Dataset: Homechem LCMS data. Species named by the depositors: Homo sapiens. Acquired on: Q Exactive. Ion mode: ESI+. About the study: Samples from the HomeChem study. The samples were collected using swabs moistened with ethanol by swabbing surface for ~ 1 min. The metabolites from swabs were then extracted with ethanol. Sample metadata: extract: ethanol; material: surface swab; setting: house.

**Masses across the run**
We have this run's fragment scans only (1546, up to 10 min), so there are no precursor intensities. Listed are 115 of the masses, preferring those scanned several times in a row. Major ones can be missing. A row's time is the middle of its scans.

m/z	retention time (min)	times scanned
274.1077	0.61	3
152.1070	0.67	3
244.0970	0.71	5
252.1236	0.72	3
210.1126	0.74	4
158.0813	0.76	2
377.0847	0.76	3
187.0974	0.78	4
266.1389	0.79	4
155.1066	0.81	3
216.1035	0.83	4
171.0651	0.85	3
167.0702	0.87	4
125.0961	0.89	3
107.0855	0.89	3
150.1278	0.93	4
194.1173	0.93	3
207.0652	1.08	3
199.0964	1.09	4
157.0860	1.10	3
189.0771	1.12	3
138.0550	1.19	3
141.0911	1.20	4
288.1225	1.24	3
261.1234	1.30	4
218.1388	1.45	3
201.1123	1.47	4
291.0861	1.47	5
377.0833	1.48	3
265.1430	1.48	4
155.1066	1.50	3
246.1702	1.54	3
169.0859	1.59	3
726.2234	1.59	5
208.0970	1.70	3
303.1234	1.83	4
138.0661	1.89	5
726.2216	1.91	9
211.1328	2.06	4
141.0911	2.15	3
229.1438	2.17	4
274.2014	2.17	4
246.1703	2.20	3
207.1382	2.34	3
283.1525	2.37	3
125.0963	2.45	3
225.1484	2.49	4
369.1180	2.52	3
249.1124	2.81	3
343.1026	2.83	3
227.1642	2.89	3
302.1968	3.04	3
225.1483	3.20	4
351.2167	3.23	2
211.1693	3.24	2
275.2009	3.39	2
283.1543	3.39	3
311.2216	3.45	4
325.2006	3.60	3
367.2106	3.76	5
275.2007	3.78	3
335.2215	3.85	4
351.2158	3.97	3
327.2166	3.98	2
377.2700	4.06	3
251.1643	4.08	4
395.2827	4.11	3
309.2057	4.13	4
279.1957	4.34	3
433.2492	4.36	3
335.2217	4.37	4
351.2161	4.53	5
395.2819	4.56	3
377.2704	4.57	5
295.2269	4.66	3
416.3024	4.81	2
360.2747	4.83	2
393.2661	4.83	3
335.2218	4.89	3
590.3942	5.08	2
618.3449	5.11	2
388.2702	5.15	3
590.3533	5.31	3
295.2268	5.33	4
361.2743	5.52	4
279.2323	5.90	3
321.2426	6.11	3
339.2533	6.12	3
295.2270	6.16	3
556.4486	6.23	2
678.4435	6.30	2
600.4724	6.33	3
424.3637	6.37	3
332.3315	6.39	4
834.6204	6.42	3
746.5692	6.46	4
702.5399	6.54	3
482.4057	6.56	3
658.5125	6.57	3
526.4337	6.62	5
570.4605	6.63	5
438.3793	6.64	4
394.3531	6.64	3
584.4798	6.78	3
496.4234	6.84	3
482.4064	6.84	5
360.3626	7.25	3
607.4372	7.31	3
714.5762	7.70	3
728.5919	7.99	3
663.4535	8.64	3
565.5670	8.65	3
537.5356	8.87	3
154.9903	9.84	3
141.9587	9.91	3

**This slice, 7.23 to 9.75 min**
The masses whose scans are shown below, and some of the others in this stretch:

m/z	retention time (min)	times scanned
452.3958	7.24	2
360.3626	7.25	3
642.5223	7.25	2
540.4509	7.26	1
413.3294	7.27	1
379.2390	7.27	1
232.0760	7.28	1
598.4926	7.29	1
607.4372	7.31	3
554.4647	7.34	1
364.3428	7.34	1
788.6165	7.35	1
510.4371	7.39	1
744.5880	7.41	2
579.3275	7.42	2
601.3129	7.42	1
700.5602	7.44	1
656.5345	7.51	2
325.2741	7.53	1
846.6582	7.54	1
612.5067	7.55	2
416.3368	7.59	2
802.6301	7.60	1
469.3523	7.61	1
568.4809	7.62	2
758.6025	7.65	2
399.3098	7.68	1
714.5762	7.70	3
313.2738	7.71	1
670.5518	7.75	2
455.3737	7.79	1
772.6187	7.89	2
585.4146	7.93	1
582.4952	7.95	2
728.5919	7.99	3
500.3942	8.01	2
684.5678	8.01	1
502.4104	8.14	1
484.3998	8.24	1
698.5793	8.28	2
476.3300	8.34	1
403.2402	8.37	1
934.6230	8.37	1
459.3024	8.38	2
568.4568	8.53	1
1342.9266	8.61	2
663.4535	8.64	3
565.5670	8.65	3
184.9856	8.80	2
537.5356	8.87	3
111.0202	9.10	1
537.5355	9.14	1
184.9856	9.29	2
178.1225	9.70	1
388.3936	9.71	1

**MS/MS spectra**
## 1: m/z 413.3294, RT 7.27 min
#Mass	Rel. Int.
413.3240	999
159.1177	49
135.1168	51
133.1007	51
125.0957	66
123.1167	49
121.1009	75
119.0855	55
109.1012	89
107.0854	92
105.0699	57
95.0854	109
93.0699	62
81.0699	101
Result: Low-mass fragments fit 135.1168 C10H15+, 133.1007 C10H13+, 123.1167 C9H15+, 121.1009 C9H13+, 119.0855 C9H11+, 109.1012 C8H13+, 107.0854 C8H11+, 105.0699 C8H9+, 95.0854 C7H11+, 93.0699 C7H9+, 81.0699 C6H9+.

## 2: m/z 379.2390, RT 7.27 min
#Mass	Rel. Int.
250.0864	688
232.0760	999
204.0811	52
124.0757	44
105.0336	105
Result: Octocrylene, CCCCC(CC)COC(=O)C(C#N)=C(c1ccccc1)c1ccccc1; C24H27NO2, [M+NH4]+. No standard was run. Some main peaks are unassigned, so the spectrum may be mixed.

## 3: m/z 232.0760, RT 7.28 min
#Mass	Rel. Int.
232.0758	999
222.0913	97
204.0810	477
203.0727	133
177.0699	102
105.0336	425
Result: Likely 2-Cyano-3,3-diphenylacrylic acid, N#CC(C(=O)O)=C(c1ccccc1)c1ccccc1 (C16H11NO2, [M+H-H2O]+). Estimated probability 0.80. Likely class: Benzene and substituted derivatives.
Peaks: 105.0336 = C7H5O+ | 177.0699 = C14H9+ | 203.0727 = C15H9N+• | 204.0810 = C15H10N+ | 232.0758 = C16H10NO+ (precursor)
Structure candidates for C16H11NO2 [M+H-H2O]+, most likely first: 2-Cyano-3,3-diphenylacrylic acid, N#CC(C(=O)O)=C(c1ccccc1)c1ccccc1, p=80% | not listed, p=20%

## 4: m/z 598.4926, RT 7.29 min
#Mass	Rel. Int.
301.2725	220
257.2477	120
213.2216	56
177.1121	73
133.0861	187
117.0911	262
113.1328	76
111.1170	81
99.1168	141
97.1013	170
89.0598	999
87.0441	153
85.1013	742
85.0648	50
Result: Likely formula C31H64O9 ([M+NH4]+, ion C31H68NO9+). Estimated probability 0.98. Likely class: Organooxygen compounds.
Peaks: 85.0648 = C5H9O+ | 85.1013 = C6H13+ | 87.0441 = C4H7O2+ | 97.1013 = C7H13+ | 99.1168 = C7H15+ | 111.1170 = C8H15+ | 113.1328 = C8H17+ | 117.0911 = C6H13O2+ | 213.2216 = C14H29O+ | 257.2477 = C16H33O2+ | 301.2725 = C18H37O3+
Structure candidates for C31H64O9 [M+NH4]+, most likely first: CCCCCCCCCCCCOCCOCCOCCOCCOCCOCCOCCOCCOC(C)C, p=9% | CCCCCCCCCCCCOCC(C)OCC(C)OCC(C)OCCOCCOCCOCCOCCO, p=4% | not listed, p=87%

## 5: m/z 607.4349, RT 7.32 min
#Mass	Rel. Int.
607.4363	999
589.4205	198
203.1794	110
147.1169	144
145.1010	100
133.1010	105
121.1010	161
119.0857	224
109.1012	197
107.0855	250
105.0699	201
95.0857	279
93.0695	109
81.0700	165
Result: Tentative composition C39H59O5+. Estimated probability 0.85.
Peaks: 81.0700 = C6H9+ | 93.0695 = C7H9+ | 95.0857 = C7H11+ | 105.0699 = C8H9+ | 107.0855 = C8H11+ | 109.1012 = C8H13+ | 119.0857 = C9H11+ | 121.1010 = C9H13+ | 133.1010 = C10H13+ | 145.1010 = C11H13+ | 147.1169 = C11H15+ | 203.1794 = C15H23+ | 607.4363 = C39H59O5+ (precursor)

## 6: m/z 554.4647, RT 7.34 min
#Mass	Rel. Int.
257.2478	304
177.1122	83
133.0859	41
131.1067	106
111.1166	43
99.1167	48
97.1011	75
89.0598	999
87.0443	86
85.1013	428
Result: Likely formula C29H60O8 ([M+NH4]+, ion C29H64NO8+). Estimated probability 0.99. Likely class: Organooxygen compounds.
Peaks: 85.1013 = C6H13+ | 87.0443 = C4H7O2+ | 97.1011 = C7H13+ | 99.1167 = C7H15+ | 111.1166 = C8H15+ | 131.1067 = C7H15O2+ | 257.2478 = C16H33O2+

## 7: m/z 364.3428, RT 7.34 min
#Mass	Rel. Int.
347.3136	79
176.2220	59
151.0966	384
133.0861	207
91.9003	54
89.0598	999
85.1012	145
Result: Tentatively 2-[2-(2-tetradecoxyethoxy)ethoxy]ethanol, CCCCCCCCCCCCCCOCCOCCOCCO or a related isomer (C20H42O4, [M+NH4]+). Estimated probability 0.61. Likely class: Organooxygen compounds.
Peaks: 85.1012 = C6H13+ | 151.0966 = C6H15O4+

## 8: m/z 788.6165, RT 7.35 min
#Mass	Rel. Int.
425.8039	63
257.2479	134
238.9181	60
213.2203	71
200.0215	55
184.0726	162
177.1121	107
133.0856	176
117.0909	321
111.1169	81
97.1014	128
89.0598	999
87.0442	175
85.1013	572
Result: Low-mass fragments fit 117.0909 C6H13O2+, 111.1169 C8H15+, 97.1014 C7H13+, 89.0598 C4H9O2+, 87.0442 C4H7O2+, 85.1013 C6H13+. Possible markers: 89.0598 (polyethylene glycol unit).

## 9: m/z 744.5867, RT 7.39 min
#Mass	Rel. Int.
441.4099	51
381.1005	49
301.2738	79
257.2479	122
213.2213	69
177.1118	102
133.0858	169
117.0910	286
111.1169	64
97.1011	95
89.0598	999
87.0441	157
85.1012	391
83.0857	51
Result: Tentatively CCCCCCCCCCCCCCCCOCCOCCOCCOCCOCCOCCOCCOCCOCCOCCOCCO or a related isomer (C38H78O12, [M+NH4]+). Estimated probability 0.52. Likely class: Organooxygen compounds.
Peaks: 83.0857 = C6H11+ | 85.1012 = C6H13+ | 87.0441 = C4H7O2+ | 89.0598 = C4H9O2+ | 97.1011 = C7H13+ | 111.1169 = C8H15+ | 117.0910 = C6H13O2+ | 133.0858 = C6H13O3+ | 177.1118 = C8H17O4+ | 213.2213 = C14H29O+ | 257.2479 = C16H33O2+ | 301.2738 = C18H37O3+

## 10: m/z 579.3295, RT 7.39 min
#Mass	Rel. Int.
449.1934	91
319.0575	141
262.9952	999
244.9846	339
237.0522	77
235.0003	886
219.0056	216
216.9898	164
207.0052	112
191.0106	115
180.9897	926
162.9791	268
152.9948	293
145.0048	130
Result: Tentative composition C28H52O10P+. Estimated probability 0.67.
Peaks: 145.0048 = C5H6O3P+ | 152.9948 = C3H6O5P+ | 162.9791 = C4H4O5P+ | 180.9897 = C4H6O6P+ | 191.0106 = C6H8O5P+ | 207.0052 = C6H8O6P+ | 216.9898 = C7H6O6P+ | 219.0056 = C7H8O6P+ | 235.0003 = C7H8O7P+ | 237.0522 = C8H14O6P+ | 244.9846 = C8H6O7P+ | 262.9952 = C8H8O8P+ | 449.1934 = C20H34O9P+

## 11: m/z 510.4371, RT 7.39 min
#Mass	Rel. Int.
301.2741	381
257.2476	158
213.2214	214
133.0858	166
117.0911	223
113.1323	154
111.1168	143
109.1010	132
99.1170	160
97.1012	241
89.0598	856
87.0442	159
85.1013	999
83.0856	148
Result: Tentatively CCCCCCCCCCCCCCCOCCOCCOCCOCCOCCOCCO or a related isomer (C27H56O7, [M+NH4]+). Estimated probability 0.52. Likely class: Organooxygen compounds.
Peaks: 83.0856 = C6H11+ | 85.1013 = C6H13+ | 87.0442 = C4H7O2+ | 97.1012 = C7H13+ | 99.1170 = C7H15+ | 109.1010 = C8H13+ | 111.1168 = C8H15+ | 113.1323 = C8H17+ | 117.0911 = C6H13O2+ | 213.2214 = C14H29O+ | 257.2476 = C16H33O2+

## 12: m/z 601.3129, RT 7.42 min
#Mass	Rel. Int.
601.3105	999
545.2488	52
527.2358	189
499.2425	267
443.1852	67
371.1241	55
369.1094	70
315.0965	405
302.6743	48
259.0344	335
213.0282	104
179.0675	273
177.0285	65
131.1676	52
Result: Likely formula C28H51O10P ([M+Na]+, ion C28H51NaO10P+). A better scan would help confirm this. Estimated probability 0.75.
Peaks: 177.0285 = C4H11NaO4P+ | 179.0675 = C8H12NaO3+ | 213.0282 = C7H11NaO4P+ | 259.0344 = C8H13NaO6P+ | 315.0965 = C12H21NaO6P+ | 371.1241 = C15H25NaO7P+ | 499.2425 = C23H41NaO8P+ | 527.2358 = C24H41NaO9P+ | 545.2488 = C24H43NaO10P+ | 601.3105 = C28H51NaO10P+ (precursor)

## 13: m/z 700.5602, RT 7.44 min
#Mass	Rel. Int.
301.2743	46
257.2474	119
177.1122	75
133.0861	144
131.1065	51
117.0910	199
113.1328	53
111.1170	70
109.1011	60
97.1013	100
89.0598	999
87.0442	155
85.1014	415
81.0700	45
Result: Likely formula C36H74O11 ([M+NH4]+, ion C36H78NO11+). A better scan would help confirm this. Estimated probability 0.80.
Peaks: 81.0700 = C6H9+ | 85.1014 = C6H13+ | 87.0442 = C4H7O2+ | 89.0598 = C4H9O2+ | 97.1013 = C7H13+ | 109.1011 = C8H13+ | 111.1170 = C8H15+ | 113.1328 = C8H17+ | 117.0910 = C6H13O2+ | 131.1065 = C7H15O2+ | 133.0861 = C6H13O3+ | 177.1122 = C8H17O4+ | 257.2474 = C16H33O2+ | 301.2743 = C18H37O3+
Structure candidates for C36H74O11 [M+NH4]+, most likely first: CCCCCCCCCCCCCCCCOCCOCCOCCOCCOCCOCCOCCOCCOCCOCCO, p=36% | not listed, p=64%

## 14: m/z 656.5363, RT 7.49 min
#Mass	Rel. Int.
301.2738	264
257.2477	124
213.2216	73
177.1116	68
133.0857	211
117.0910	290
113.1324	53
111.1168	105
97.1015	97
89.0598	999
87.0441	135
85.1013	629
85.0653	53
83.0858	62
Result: Low-mass fragments fit 117.0910 C6H13O2+, 113.1324 C8H17+, 111.1168 C8H15+, 97.1015 C7H13+, 89.0598 C4H9O2+, 87.0441 C4H7O2+, 85.1013 C6H13+, 85.0653 C5H9O+, 83.0858 C6H11+. Possible markers: 89.0598 (polyethylene glycol unit).

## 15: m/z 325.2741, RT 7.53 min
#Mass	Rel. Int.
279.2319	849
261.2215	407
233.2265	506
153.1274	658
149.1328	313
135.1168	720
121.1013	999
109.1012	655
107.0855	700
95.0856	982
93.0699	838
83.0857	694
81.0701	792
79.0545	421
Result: Likely formula C20H36O3 ([M+H]+, ion C20H37O3+). Estimated probability 0.99. Likely class: Fatty Acyls.
Peaks: 79.0545 = C6H7+ | 81.0701 = C6H9+ | 83.0857 = C6H11+ | 93.0699 = C7H9+ | 95.0856 = C7H11+ | 107.0855 = C8H11+ | 109.1012 = C8H13+ | 121.1013 = C9H13+ | 135.1168 = C10H15+ | 149.1328 = C11H17+ | 153.1274 = C10H17O+ | 233.2265 = C17H29+ | 261.2215 = C18H29O+ | 279.2319 = C18H31O2+

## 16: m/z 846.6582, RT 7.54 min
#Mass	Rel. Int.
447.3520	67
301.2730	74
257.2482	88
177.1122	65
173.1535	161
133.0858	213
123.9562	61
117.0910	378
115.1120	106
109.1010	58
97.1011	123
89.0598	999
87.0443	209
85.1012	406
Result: Low-mass fragments fit 173.1535 C10H21O2+, 133.0858 C6H13O3+, 117.0910 C6H13O2+, 115.1120 C7H15O+, 109.1010 C8H13+, 97.1011 C7H13+, 89.0598 C4H9O2+, 87.0443 C4H7O2+, 85.1012 C6H13+. Possible markers: 133.0858 (polyethylene glycol unit), 89.0598 (polyethylene glycol unit).

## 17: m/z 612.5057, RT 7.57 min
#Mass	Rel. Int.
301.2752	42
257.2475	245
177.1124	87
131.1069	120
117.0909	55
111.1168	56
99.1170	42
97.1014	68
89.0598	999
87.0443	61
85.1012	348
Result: Tentatively CCCCCCCCCCCCCCCCOCCOCCOCCOCCOCCOCCOCCOCCO or a related isomer (C32H66O9, [M+NH4]+). Estimated probability 0.52. Likely class: Organooxygen compounds.
Peaks: 85.1012 = C6H13+ | 87.0443 = C4H7O2+ | 97.1014 = C7H13+ | 99.1170 = C7H15+ | 111.1168 = C8H15+ | 117.0909 = C6H13O2+ | 131.1069 = C7H15O2+ | 257.2475 = C16H33O2+

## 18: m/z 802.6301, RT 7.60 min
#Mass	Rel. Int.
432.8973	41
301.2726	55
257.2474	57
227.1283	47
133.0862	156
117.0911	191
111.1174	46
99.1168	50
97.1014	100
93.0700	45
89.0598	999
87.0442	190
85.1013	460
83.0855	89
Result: Tentatively CCCCCCCCCCCCCCCCCOCCOCCOCCOCCOCCOCCOCCOCCOCCOCCOCCOCCO or a related isomer (C41H84O13, [M+NH4]+). Estimated probability 0.52. Likely class: Organooxygen compounds.
Peaks: 83.0855 = C6H11+ | 85.1013 = C6H13+ | 87.0442 = C4H7O2+ | 89.0598 = C4H9O2+ | 93.0700 = C7H9+ | 97.1014 = C7H13+ | 99.1168 = C7H15+ | 111.1174 = C8H15+ | 117.0911 = C6H13O2+ | 133.0862 = C6H13O3+ | 227.1283 = C12H19O4+ | 257.2474 = C16H33O2+ | 301.2726 = C18H37O3+

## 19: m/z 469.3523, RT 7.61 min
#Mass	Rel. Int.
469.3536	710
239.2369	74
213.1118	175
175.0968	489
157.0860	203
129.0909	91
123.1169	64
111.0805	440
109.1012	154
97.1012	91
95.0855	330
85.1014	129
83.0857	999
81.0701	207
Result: Tentative composition C27H49O6+. Estimated probability 0.88.
Peaks: 81.0701 = C6H9+ | 83.0857 = C6H11+ | 85.1014 = C6H13+ | 95.0855 = C7H11+ | 97.1012 = C7H13+ | 109.1012 = C8H13+ | 111.0805 = C7H11O+ | 123.1169 = C9H15+ | 129.0909 = C7H13O2+ | 157.0860 = C8H13O3+ | 175.0968 = C8H15O4+ | 213.1118 = C11H17O4+ | 239.2369 = C16H31O+ | 469.3536 = C27H49O6+ (precursor)

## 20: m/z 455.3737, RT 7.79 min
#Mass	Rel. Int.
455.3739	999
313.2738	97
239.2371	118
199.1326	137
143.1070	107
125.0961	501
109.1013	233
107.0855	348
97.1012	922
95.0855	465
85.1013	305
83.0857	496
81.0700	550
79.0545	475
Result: Tentative composition C27H51O5+. This ion alone may not settle the call. Estimated probability 0.87.
Peaks: 79.0545 = C6H7+ | 81.0700 = C6H9+ | 83.0857 = C6H11+ | 85.1013 = C6H13+ | 95.0855 = C7H11+ | 97.1012 = C7H13+ | 107.0855 = C8H11+ | 109.1013 = C8H13+ | 125.0961 = C8H13O+ | 143.1070 = C8H15O2+ | 199.1326 = C11H19O3+ | 239.2371 = C16H31O+ | 313.2738 = C19H37O3+ | 455.3739 = C27H51O5+ (precursor)

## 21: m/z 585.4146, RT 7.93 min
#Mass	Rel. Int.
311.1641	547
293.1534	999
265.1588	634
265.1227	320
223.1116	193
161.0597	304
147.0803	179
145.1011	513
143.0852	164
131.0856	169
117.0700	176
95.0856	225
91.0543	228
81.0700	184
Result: Candidate ion formulas, none certain: C36H57O6+, score 0.77. If C36H57O6+: assigned ions: 311.1641 C20H23O3+, 293.1534 C20H21O2+, 265.1588 C19H21O+, 265.1227 C18H17O2+, 223.1116 C16H15O+, 161.0597 C10H9O2+, 147.0803 C10H11O+, 145.1011 C11H13+, 143.0852 C11H11+, 131.0856 C10H11+, 117.0700 C9H9+, 95.0856 C7H11+, 91.0543 C7H7+, 81.0700 C6H9+.

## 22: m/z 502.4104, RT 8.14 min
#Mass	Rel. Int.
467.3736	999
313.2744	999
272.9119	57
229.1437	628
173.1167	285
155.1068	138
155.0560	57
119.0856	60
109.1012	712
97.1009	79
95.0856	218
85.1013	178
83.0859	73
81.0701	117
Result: The ion is C28H56NO6+. Estimated probability 1.00. Likely class: Glycerolipids.
Peaks: 81.0701 = C6H9+ | 83.0859 = C6H11+ | 85.1013 = C6H13+ | 95.0856 = C7H11+ | 97.1009 = C7H13+ | 109.1012 = C8H13+ | 119.0856 = C9H11+ | 155.0560 = C4H11O6+ | 155.1068 = C9H15O2+ | 173.1167 = C9H17O3+ | 229.1437 = C12H21O4+ | 313.2744 = C19H37O3+ | 467.3736 = C28H51O5+

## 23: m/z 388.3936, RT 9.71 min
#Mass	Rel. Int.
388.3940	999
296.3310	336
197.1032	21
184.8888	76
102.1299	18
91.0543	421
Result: [M]+ of C27H50N: N-Benzyldimethylstearyl ammonium, CCCCCCCCCCCCCCCCCC[N+](C)(C)Cc1ccccc1, or an isomer much like it. Estimated probability 0.94. Likely class: Benzene and substituted derivatives.
Peaks: 91.0543 = C7H7+ | 296.3310 = C20H42N+ | 388.3940 = C27H50N+ (precursor)

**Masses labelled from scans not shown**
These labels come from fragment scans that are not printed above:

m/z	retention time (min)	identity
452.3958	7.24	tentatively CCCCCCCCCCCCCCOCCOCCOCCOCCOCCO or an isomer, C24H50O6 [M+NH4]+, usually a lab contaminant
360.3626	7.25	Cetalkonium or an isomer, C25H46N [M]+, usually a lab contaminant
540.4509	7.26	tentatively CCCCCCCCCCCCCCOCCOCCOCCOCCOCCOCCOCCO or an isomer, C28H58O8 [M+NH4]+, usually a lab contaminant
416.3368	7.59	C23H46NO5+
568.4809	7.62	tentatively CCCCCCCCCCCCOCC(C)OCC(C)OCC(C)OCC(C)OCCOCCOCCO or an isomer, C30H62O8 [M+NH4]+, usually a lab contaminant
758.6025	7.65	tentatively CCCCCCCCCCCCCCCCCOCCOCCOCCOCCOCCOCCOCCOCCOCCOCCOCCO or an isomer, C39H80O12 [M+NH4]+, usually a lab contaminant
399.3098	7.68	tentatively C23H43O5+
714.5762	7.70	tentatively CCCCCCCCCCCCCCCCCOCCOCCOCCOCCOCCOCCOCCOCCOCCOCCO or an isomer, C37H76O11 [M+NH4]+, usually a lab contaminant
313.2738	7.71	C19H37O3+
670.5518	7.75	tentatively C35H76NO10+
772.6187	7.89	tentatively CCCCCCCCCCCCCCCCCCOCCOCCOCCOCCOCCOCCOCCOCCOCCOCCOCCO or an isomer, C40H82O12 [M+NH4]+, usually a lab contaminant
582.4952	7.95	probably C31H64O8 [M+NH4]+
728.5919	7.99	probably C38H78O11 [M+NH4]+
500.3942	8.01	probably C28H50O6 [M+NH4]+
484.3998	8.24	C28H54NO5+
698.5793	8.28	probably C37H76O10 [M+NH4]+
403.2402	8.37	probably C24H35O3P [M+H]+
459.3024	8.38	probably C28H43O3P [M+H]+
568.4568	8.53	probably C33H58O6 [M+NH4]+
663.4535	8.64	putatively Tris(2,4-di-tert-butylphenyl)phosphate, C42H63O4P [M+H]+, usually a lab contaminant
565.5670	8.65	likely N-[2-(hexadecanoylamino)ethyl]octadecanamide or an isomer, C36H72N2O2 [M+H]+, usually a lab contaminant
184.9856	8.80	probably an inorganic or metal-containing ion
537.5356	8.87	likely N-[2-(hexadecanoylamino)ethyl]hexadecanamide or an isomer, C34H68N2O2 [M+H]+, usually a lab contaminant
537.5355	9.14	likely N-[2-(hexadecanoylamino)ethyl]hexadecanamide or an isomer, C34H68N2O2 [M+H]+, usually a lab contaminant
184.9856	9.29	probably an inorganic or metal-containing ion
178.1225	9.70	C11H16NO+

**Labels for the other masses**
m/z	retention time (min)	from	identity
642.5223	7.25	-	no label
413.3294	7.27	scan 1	no label
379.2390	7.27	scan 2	likely Octocrylene, C24H27NO2 [M+NH4]+ (the spectrum may be mixed), usually a lab contaminant
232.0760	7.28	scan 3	likely 2-Cyano-3,3-diphenylacrylic acid, C16H11NO2 [M+H-H2O]+
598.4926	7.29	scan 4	probably C31H64O9 [M+NH4]+
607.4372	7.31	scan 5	tentatively C39H59O5+
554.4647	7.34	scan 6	probably C29H60O8 [M+NH4]+
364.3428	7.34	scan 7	tentatively 2-[2-(2-tetradecoxyethoxy)ethoxy]ethanol or an isomer, C20H42O4 [M+NH4]+, usually a lab contaminant
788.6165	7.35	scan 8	no label
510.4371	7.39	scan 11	tentatively CCCCCCCCCCCCCCCOCCOCCOCCOCCOCCOCCO or an isomer, C27H56O7 [M+NH4]+, usually a lab contaminant
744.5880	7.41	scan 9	tentatively CCCCCCCCCCCCCCCCOCCOCCOCCOCCOCCOCCOCCOCCOCCOCCOCCO or an isomer, C38H78O12 [M+NH4]+, usually a lab contaminant
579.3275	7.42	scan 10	tentatively C28H52O10P+
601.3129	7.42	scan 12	probably C28H51O10P [M+Na]+
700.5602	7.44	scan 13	probably C36H74O11 [M+NH4]+
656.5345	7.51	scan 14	no label
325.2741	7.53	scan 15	probably C20H36O3 [M+H]+
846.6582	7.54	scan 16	no label
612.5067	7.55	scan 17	tentatively CCCCCCCCCCCCCCCCOCCOCCOCCOCCOCCOCCOCCOCCO or an isomer, C32H66O9 [M+NH4]+, usually a lab contaminant
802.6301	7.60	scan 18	tentatively CCCCCCCCCCCCCCCCCOCCOCCOCCOCCOCCOCCOCCOCCOCCOCCOCCOCCO or an isomer, C41H84O13 [M+NH4]+, usually a lab contaminant
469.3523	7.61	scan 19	tentatively C27H49O6+
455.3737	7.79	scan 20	tentatively C27H51O5+
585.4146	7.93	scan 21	no label
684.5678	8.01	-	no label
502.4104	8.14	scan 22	C28H56NO6+
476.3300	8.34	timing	probably [M+NH4]+ of the molecule that gives 459.3024 (C28H43O3P)
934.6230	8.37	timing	probably [2M+NH4]+ of the molecule that gives 459.3024 (C28H43O3P)
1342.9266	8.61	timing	probably [2M+NH4]+ of the molecule that gives 663.4535 (putatively Tris(2,4-di-tert-butylphenyl)phosphate), usually a lab contaminant
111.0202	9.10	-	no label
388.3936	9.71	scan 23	N-Benzyldimethylstearyl ammonium or an isomer, C27H50N [M]+, usually a lab contaminant

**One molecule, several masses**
- At 8.38 min, 3 masses probably come from one molecule, C28H43O3P: 459.3024 [M+H]+, 476.3300 [M+NH4]+ and 934.6230 [2M+NH4]+.
- At 8.64 min, 2 masses probably come from one molecule, putatively Tris(2,4-di-tert-butylphenyl)phosphate (C42H63O4P), usually a lab contaminant: 663.4535 [M+H]+ and 1342.9266 [2M+NH4]+.